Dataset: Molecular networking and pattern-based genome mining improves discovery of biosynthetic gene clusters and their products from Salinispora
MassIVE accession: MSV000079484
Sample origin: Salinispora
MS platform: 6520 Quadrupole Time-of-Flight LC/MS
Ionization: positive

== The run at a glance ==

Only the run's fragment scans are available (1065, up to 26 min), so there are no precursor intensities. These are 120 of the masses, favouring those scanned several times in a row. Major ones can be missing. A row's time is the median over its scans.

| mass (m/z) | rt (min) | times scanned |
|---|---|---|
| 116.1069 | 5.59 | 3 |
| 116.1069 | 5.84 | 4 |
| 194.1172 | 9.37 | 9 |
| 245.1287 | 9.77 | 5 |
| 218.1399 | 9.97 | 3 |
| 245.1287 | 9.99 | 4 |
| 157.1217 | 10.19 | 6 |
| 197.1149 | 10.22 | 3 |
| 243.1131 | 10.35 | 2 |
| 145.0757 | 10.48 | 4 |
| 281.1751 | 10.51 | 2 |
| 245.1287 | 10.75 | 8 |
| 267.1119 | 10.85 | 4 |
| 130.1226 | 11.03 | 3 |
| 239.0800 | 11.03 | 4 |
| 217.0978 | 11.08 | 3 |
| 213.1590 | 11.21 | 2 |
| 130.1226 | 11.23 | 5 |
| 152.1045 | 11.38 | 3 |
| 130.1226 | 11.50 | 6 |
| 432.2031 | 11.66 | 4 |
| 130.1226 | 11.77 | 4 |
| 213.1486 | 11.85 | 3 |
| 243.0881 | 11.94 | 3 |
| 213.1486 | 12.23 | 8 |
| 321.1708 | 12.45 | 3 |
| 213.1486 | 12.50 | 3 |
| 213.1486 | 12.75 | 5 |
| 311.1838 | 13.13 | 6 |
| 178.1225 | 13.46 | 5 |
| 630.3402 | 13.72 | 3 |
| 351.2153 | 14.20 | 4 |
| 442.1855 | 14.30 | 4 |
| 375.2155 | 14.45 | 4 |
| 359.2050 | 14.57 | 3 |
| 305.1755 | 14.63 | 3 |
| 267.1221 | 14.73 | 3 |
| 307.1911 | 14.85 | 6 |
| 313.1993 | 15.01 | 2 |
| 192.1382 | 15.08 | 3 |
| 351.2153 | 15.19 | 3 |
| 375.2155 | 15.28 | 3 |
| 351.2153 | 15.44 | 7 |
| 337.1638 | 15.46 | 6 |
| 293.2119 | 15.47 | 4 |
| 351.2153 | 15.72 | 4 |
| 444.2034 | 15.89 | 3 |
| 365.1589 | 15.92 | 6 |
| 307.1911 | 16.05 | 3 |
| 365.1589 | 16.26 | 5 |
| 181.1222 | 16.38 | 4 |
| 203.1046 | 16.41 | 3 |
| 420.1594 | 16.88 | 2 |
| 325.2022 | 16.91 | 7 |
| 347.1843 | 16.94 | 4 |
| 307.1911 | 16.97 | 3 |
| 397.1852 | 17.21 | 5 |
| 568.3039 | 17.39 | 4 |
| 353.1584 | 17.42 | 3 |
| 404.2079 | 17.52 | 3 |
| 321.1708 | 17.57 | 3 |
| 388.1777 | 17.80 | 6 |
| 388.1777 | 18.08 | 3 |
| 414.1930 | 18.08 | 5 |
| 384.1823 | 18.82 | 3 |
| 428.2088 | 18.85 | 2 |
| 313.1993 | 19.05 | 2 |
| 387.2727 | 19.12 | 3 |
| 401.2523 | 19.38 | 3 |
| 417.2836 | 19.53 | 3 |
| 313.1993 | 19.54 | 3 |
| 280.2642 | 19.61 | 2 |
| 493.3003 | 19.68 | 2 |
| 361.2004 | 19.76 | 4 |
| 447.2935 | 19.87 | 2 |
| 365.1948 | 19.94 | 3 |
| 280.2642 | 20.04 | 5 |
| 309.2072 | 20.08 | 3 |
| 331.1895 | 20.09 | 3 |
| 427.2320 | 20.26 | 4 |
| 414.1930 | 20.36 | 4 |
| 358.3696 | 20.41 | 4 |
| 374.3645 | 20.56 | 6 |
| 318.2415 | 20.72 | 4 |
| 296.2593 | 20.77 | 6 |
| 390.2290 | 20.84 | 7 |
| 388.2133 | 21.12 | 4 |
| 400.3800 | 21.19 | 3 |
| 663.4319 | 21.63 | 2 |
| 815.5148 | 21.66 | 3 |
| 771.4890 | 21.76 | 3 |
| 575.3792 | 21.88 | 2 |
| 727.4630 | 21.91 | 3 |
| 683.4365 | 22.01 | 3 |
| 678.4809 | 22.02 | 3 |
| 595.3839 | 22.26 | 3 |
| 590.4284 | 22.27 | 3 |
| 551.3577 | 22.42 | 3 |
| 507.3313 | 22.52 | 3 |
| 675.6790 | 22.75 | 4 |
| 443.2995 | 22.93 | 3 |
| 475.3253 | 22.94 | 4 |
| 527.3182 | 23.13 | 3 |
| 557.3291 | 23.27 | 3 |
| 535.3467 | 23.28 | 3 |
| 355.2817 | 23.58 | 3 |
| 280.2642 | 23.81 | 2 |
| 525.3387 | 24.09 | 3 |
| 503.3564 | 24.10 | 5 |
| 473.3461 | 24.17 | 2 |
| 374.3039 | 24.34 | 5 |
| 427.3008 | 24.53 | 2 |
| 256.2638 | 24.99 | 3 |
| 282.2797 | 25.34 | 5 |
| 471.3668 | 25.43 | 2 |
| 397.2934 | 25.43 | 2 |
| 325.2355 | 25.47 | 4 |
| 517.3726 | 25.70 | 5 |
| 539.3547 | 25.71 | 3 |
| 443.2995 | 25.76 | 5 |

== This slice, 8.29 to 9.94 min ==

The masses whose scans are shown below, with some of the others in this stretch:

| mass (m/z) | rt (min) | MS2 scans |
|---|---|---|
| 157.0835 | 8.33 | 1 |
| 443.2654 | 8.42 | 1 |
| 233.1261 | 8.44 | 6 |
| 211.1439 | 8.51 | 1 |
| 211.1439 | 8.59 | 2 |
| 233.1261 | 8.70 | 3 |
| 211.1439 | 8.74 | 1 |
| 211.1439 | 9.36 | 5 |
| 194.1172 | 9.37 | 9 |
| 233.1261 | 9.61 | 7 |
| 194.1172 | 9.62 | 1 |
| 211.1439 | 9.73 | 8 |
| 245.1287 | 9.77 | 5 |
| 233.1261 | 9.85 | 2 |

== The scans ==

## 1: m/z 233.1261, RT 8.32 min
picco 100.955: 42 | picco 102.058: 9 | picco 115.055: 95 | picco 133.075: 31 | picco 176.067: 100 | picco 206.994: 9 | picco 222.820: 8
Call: [M+Na]+ of C11H18N2O2; a weak lead is Cyclo(proline-leucine), CC(C)CC1NC(=O)C2CCCN2C1=O or something close to it. This ion alone may not settle the call.
Peak formulas, by exact mass:
- m/z 115.055 C9H7+
- m/z 176.067 C8H11NNaO2+ (loss of C3H7N)

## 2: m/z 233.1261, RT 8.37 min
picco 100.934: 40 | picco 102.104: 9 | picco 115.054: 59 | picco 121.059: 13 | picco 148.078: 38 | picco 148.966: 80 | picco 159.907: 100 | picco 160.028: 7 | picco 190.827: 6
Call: Composition C11H18N2NaO2+; not identified further. This ion alone may not settle the call. Some main peaks are unassigned, so the spectrum may be mixed.

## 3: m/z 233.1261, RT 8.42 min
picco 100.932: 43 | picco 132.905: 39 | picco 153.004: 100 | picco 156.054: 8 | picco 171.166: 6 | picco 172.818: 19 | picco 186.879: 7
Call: Composition C11H18N2NaO2+; not identified further. This ion alone may not settle the call. Some main peaks are unassigned, so the spectrum may be mixed.

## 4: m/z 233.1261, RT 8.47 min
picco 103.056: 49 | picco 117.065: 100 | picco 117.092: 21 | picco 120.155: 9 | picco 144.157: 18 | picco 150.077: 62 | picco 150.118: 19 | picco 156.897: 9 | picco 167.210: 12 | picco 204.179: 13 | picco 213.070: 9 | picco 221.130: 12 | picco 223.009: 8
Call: Tentative composition C11H18N2NaO2+. This ion alone may not settle the call.
Peak formulas, by exact mass:
- m/z 117.065 C4H9N2O2+
- m/z 117.092 C6H13O2+

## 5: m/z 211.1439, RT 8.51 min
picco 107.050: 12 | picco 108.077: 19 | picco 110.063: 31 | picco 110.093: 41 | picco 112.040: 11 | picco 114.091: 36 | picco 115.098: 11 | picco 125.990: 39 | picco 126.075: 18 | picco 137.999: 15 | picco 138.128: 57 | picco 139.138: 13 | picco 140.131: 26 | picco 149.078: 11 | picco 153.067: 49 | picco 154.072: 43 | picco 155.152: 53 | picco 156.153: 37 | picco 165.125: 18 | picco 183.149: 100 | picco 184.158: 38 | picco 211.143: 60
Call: [M+H]+ of C11H18N2O2; a weak lead is Cyclo(proline-leucine), CC(C)CC1NC(=O)C2CCCN2C1=O or something close to it. Some main peaks are unassigned, so the spectrum may be mixed.

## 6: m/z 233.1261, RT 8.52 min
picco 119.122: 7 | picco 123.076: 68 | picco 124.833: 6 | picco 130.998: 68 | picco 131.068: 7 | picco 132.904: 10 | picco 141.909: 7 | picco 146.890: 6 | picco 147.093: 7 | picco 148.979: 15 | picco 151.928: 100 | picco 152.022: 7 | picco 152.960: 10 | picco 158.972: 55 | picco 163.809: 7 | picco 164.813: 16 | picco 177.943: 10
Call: Tentative composition C11H18N2NaO2+. This ion alone may not settle the call. Some main peaks are unassigned, so the spectrum may be mixed.

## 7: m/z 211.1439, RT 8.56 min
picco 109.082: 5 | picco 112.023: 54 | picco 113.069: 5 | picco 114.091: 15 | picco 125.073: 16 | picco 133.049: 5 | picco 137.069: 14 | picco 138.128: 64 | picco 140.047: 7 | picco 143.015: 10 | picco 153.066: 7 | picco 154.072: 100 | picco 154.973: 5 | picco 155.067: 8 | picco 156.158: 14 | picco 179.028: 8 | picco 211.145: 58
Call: [M+H]+ of C11H18N2O2; a weak lead is Cyclo(proline-leucine), CC(C)CC1NC(=O)C2CCCN2C1=O or something close to it. Class: Carboxylic acids and derivatives.
Peak formulas, by exact mass:
- m/z 113.069 C5H9N2O+ (loss of C6H10O)
- m/z 114.091 C6H12NO+ (loss of C5H7NO)
- m/z 138.128 C9H16N+ (loss of C2H3NO2)
- m/z 153.066 C7H9N2O2+ (loss of C4H10)
- m/z 211.145 C11H19N2O2+ precursor

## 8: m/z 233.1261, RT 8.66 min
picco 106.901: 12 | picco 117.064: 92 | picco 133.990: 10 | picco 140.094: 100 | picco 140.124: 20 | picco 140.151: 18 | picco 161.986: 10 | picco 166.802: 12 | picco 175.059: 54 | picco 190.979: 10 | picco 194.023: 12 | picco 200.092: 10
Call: Composition C11H18N2NaO2+; not identified further. Class: Carboxylic acids and derivatives. This ion alone may not settle the call.

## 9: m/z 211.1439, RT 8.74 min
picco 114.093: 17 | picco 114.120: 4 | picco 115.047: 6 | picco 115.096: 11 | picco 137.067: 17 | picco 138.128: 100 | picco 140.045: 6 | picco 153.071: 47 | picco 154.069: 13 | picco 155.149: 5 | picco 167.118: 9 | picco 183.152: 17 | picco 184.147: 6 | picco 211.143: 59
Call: Cyclo(proline-leucine), CC(C)CC1NC(=O)C2CCCN2C1=O or a close isomer (C11H18N2O2, [M+H]+).

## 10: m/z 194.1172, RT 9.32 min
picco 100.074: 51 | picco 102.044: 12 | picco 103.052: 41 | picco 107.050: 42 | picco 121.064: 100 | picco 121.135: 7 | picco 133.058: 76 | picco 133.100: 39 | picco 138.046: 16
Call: Tentative composition C11H16NO2+. Some main peaks are unassigned, so the spectrum may be mixed.

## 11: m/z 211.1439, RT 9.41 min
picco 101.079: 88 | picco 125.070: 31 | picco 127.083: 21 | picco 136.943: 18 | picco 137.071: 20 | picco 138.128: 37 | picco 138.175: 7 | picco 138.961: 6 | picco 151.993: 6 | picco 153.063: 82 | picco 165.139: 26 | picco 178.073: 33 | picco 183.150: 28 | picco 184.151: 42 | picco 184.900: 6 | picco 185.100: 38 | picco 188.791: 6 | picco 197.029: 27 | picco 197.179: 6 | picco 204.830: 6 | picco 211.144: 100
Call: Tentative composition C11H19N2O2+. Some main peaks are unassigned, so the spectrum may be mixed.

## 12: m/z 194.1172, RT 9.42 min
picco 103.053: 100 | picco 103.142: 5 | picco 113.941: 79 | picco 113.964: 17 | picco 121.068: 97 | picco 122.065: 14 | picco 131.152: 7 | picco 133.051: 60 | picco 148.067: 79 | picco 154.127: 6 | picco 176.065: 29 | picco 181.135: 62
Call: Tentative composition C11H16NO2+. Some main peaks are unassigned, so the spectrum may be mixed.

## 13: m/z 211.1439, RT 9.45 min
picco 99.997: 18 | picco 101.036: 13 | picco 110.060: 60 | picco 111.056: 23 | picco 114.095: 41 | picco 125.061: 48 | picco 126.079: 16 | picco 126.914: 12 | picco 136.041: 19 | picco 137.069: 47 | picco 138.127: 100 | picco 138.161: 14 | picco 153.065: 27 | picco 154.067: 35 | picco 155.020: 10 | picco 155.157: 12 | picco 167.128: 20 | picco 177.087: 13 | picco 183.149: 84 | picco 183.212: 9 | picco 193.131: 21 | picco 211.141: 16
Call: [M+H]+ of C11H18N2O2; a weak lead is Cyclo(proline-leucine), CC(C)CC1NC(=O)C2CCCN2C1=O or something close to it.
Peak formulas, by exact mass:
- m/z 110.060 C6H8NO+
- m/z 111.056 C5H7N2O+
- m/z 125.061 C7H9O2+ (loss of C4H10N2)
- m/z 138.127 C9H16N+ (loss of C2H3NO2)
- m/z 153.065 C7H9N2O2+ (loss of C4H10)
- m/z 183.149 C10H19N2O+ (loss of CO)

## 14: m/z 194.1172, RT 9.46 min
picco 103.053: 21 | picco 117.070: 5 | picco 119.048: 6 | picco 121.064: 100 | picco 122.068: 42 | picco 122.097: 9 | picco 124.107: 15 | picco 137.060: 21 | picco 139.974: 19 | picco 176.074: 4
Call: Composition C11H16NO2+; not identified further.
Peak formulas, by exact mass:
- m/z 117.070 C9H9+ (loss of C2H7NO2)
- m/z 119.048 C8H7O+ (loss of C3H9NO)
- m/z 121.064 C8H9O+ (loss of C3H7NO)
- m/z 122.097 C8H12N+ (loss of C3H4O2)
- m/z 137.060 C8H9O2+ (loss of C3H7N)

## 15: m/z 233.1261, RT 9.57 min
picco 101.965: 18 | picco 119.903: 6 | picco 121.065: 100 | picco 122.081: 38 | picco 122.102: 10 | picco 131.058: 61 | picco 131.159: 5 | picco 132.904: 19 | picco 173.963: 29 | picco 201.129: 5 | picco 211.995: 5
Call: [M+Na]+ of C11H18N2O2; a weak lead is Cyclo(proline-leucine), CC(C)CC1NC(=O)C2CCCN2C1=O or something close to it. This ion alone may not settle the call.
Peak formulas, by exact mass:
- m/z 121.065 C8H9O+
- m/z 131.058 C6H8N2Na+

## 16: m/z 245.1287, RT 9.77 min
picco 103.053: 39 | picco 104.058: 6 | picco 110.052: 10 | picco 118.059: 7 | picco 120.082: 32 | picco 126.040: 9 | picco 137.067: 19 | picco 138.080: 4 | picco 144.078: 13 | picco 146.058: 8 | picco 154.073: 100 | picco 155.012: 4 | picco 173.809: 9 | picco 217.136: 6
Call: Composition C14H17N2O2+; not identified further.
Peak formulas, by exact mass:
- m/z 103.053 C8H7+
- m/z 120.082 C8H10N+
Possible structures for C14H16N2O2 [M+H]+ (probability):
- cyclo(L-Phe-D-Pro), O=C1NC(Cc2ccccc2)C(=O)N2CCCC12 (0.24)
- other (0.76)

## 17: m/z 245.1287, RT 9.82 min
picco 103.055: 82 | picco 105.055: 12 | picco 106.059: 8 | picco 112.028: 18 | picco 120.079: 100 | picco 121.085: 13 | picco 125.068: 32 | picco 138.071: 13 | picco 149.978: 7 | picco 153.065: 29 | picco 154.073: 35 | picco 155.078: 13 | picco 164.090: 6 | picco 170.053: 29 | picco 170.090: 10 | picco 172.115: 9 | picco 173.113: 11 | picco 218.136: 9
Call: Composition C14H17N2O2+; not identified further. This scan alone may not settle the call.
Peak formulas, by exact mass:
- m/z 103.055 C8H7+
- m/z 120.079 C8H10N+
- m/z 153.065 C7H9N2O2+ (loss of C7H8)
Possible structures for C14H16N2O2 [M+H]+ (probability):
- cyclo(L-Phe-D-Pro), O=C1NC(Cc2ccccc2)C(=O)N2CCCC12 (0.19)
- other (0.81)

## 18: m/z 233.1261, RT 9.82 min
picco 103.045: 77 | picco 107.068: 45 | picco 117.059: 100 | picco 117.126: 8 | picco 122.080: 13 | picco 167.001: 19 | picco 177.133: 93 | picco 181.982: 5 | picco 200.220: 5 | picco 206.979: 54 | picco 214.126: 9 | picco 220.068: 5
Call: Composition C11H18N2NaO2+; not identified further. This ion alone may not settle the call. Some main peaks are unassigned, so the spectrum may be mixed.

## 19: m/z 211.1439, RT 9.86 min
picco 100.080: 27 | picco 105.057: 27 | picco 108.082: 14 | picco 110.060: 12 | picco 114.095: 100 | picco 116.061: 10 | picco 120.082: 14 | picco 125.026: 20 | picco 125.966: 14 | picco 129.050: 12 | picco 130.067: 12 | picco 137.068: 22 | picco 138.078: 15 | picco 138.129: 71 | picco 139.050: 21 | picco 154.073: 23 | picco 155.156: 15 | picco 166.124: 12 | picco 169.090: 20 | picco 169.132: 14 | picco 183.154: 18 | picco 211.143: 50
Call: Tentative composition C11H19N2O2+. Some main peaks are unassigned, so the spectrum may be mixed.

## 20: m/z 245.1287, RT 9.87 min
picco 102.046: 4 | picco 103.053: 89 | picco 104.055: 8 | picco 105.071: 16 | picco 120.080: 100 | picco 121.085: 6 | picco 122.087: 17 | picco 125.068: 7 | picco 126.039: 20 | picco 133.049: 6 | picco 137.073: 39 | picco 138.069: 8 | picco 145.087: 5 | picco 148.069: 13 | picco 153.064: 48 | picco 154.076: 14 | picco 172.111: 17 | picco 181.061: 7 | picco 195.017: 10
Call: [M+H]+ of C14H16N2O2; a weak lead is cyclo(L-Phe-D-Pro), O=C1NC(Cc2ccccc2)C(=O)N2CCCC12 or something close to it. Class: Carboxylic acids and derivatives.
Peak formulas, by exact mass:
- m/z 103.053 C8H7+
- m/z 105.071 C8H9+
- m/z 120.080 C8H10N+
- m/z 153.064 C7H9N2O2+ (loss of C7H8)
- m/z 172.111 C12H14N+ (loss of C2H3NO2)

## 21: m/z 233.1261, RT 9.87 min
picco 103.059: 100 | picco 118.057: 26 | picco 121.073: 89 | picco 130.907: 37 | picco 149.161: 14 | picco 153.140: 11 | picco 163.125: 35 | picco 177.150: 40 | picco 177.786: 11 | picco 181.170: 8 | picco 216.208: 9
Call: Tentative composition C11H18N2NaO2+. This ion alone may not settle the call. Some main peaks are unassigned, so the spectrum may be mixed.

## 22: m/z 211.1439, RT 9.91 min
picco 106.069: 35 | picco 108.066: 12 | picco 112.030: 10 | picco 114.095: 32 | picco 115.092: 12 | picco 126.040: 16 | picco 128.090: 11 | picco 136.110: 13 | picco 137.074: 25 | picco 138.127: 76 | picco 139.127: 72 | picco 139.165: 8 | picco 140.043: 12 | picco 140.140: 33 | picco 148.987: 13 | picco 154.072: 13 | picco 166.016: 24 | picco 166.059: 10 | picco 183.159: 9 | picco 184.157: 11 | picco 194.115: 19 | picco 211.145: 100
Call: Tentative composition C11H19N2O2+. Some main peaks are unassigned, so the spectrum may be mixed.

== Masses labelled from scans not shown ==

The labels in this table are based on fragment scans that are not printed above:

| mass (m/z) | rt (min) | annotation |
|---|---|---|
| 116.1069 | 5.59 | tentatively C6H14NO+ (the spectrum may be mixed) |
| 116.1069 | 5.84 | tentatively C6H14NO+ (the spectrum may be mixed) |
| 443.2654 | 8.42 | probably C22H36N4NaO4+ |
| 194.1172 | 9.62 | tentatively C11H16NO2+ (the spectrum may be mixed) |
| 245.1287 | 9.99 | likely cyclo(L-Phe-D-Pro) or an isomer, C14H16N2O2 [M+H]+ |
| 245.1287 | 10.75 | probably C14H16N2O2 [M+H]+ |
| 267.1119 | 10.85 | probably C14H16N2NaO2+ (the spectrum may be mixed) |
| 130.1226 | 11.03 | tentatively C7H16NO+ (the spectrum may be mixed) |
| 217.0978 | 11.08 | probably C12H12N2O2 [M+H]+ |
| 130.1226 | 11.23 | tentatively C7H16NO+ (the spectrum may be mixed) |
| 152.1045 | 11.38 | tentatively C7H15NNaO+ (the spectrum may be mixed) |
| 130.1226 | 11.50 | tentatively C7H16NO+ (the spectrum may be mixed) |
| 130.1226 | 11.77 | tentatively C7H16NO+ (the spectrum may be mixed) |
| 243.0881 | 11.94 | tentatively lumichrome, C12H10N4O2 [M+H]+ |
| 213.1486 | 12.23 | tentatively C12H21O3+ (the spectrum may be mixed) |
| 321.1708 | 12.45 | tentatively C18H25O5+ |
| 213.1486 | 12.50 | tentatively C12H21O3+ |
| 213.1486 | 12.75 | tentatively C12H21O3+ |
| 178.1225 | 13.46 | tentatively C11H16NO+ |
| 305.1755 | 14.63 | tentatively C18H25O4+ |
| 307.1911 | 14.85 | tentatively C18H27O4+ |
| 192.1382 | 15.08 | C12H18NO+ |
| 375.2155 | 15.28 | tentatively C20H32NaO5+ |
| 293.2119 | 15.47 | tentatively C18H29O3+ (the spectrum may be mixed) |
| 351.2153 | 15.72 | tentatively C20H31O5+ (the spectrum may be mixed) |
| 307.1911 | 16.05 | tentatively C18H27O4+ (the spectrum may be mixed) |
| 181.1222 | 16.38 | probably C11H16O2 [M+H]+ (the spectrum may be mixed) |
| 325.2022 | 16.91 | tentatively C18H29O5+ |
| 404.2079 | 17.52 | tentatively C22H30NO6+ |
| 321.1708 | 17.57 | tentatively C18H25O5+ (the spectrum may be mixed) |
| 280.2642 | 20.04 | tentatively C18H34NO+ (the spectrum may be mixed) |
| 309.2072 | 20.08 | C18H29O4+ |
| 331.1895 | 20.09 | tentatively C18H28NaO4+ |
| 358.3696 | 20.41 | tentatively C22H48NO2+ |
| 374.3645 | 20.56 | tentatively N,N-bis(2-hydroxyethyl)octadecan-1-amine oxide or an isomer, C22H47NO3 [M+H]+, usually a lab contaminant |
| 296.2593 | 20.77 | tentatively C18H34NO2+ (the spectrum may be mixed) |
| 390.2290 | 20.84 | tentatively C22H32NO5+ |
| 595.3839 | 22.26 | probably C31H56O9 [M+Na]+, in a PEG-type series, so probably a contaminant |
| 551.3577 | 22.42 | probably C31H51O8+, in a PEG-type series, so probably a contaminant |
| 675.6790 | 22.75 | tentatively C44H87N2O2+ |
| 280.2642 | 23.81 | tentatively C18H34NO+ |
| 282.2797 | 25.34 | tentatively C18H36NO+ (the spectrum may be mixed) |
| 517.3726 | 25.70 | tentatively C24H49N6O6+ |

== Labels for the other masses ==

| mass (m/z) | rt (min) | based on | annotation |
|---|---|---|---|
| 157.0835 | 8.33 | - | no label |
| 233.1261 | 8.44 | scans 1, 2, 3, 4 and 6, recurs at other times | tentatively Cyclo(proline-leucine) or an isomer, C11H18N2O2 [M+Na]+ (perhaps background, or a peak's tail) |
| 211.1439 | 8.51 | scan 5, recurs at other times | tentatively Cyclo(proline-leucine) or an isomer, C11H18N2O2 [M+H]+ (the spectrum may be mixed) (perhaps background, or a peak's tail) |
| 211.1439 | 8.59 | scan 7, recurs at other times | tentatively Cyclo(proline-leucine) or an isomer, C11H18N2O2 [M+H]+ (perhaps background, or a peak's tail) |
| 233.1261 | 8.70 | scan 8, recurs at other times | probably C11H18N2NaO2+ (perhaps background, or a peak's tail) |
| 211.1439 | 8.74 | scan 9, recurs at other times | likely Cyclo(proline-leucine) or an isomer, C11H18N2O2 [M+H]+ (perhaps background, or a peak's tail) |
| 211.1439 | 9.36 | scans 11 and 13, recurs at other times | tentatively Cyclo(proline-leucine) or an isomer, C11H18N2O2 [M+H]+ (perhaps background, or a peak's tail) |
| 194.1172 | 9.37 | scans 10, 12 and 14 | tentatively C11H16NO2+ (the spectrum may be mixed) |
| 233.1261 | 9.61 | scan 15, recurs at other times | tentatively Cyclo(proline-leucine) or an isomer, C11H18N2O2 [M+Na]+ (perhaps background, or a peak's tail) |
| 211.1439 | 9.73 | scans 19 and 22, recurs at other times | tentatively C11H19N2O2+ (the spectrum may be mixed) (perhaps background, or a peak's tail) |
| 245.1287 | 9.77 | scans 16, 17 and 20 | tentatively cyclo(L-Phe-D-Pro) or an isomer, C14H16N2O2 [M+H]+ |
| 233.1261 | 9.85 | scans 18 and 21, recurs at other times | probably C11H18N2NaO2+ (the spectrum may be mixed) (perhaps background, or a peak's tail) |
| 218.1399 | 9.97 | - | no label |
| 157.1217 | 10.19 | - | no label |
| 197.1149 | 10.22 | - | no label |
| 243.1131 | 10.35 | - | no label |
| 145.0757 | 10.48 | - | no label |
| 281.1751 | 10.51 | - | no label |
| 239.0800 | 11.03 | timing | probably [M+Na]+ of the molecule that gives 217.0978 (C12H12N2O2) |
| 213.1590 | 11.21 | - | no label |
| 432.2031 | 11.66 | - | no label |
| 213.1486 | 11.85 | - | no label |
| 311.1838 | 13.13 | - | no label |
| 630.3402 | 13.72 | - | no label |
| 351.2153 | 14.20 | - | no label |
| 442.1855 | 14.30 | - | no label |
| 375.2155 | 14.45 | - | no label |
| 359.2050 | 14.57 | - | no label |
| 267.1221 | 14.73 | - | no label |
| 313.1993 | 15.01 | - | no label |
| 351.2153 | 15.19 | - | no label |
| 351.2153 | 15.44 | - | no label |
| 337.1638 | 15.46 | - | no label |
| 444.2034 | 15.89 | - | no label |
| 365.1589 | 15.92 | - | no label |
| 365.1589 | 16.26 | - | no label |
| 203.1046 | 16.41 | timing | probably [M+Na]+ of the molecule that gives 181.1222 (C11H16O2) |
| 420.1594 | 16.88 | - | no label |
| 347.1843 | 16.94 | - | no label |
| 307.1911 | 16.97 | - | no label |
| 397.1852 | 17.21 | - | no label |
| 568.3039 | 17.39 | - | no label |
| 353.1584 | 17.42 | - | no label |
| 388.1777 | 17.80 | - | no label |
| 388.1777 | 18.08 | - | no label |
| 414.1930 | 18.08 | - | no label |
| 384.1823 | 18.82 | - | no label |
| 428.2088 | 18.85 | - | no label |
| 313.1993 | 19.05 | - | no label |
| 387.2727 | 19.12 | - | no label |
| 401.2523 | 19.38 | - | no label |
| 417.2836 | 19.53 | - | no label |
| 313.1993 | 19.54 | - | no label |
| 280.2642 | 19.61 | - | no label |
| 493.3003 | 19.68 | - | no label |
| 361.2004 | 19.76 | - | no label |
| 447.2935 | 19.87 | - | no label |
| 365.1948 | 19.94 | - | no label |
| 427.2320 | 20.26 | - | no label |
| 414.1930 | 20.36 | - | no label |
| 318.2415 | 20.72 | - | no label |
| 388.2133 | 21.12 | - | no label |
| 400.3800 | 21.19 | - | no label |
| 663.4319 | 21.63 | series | likely an ethoxylated polymer, one of a series 44.026 Da apart in neutral mass |
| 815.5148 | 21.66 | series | likely an ethoxylated polymer, one of a series 44.026 Da apart in neutral mass |
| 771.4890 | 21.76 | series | likely an ethoxylated polymer, one of a series 44.026 Da apart in neutral mass |
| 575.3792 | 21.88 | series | likely an ethoxylated polymer, one of a series 44.026 Da apart in neutral mass |
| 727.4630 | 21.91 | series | likely an ethoxylated polymer, one of a series 44.026 Da apart in neutral mass |
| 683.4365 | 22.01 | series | likely an ethoxylated polymer, one of a series 44.026 Da apart in neutral mass |
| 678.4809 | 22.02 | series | likely an ethoxylated polymer, one of a series 44.026 Da apart in neutral mass |
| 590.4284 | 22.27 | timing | probably [M+NH4]+ of the molecule that gives 595.3839 (C31H56O9), in a PEG-type series, so probably a contaminant |
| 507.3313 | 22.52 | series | likely an ethoxylated polymer, one of a series 44.026 Da apart in neutral mass |
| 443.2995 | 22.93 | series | likely an ethoxylated polymer, one of a series 44.026 Da apart in neutral mass |
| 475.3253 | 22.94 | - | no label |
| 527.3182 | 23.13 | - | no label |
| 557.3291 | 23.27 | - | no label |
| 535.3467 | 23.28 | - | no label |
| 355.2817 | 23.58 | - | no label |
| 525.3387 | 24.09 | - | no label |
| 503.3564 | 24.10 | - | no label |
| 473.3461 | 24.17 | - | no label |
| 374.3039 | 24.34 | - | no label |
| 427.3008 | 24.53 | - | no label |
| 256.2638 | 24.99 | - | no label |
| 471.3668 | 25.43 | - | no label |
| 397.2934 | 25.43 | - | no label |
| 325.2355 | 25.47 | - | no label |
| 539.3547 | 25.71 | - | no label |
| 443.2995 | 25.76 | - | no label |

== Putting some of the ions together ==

- At 11.08 min, 2 masses probably come from one molecule, C12H12N2O2: 217.0978 [M+H]+ and 239.0800 [M+Na]+.
- At 16.38 min, 2 masses probably come from one molecule, C11H16O2: 181.1222 [M+H]+ and 203.1046 [M+Na]+.
- At 22.26 min, 2 masses probably come from one molecule, C31H56O9, in a PEG-type series, so probably a contaminant: 595.3839 [M+Na]+ and 590.4284 [M+NH4]+.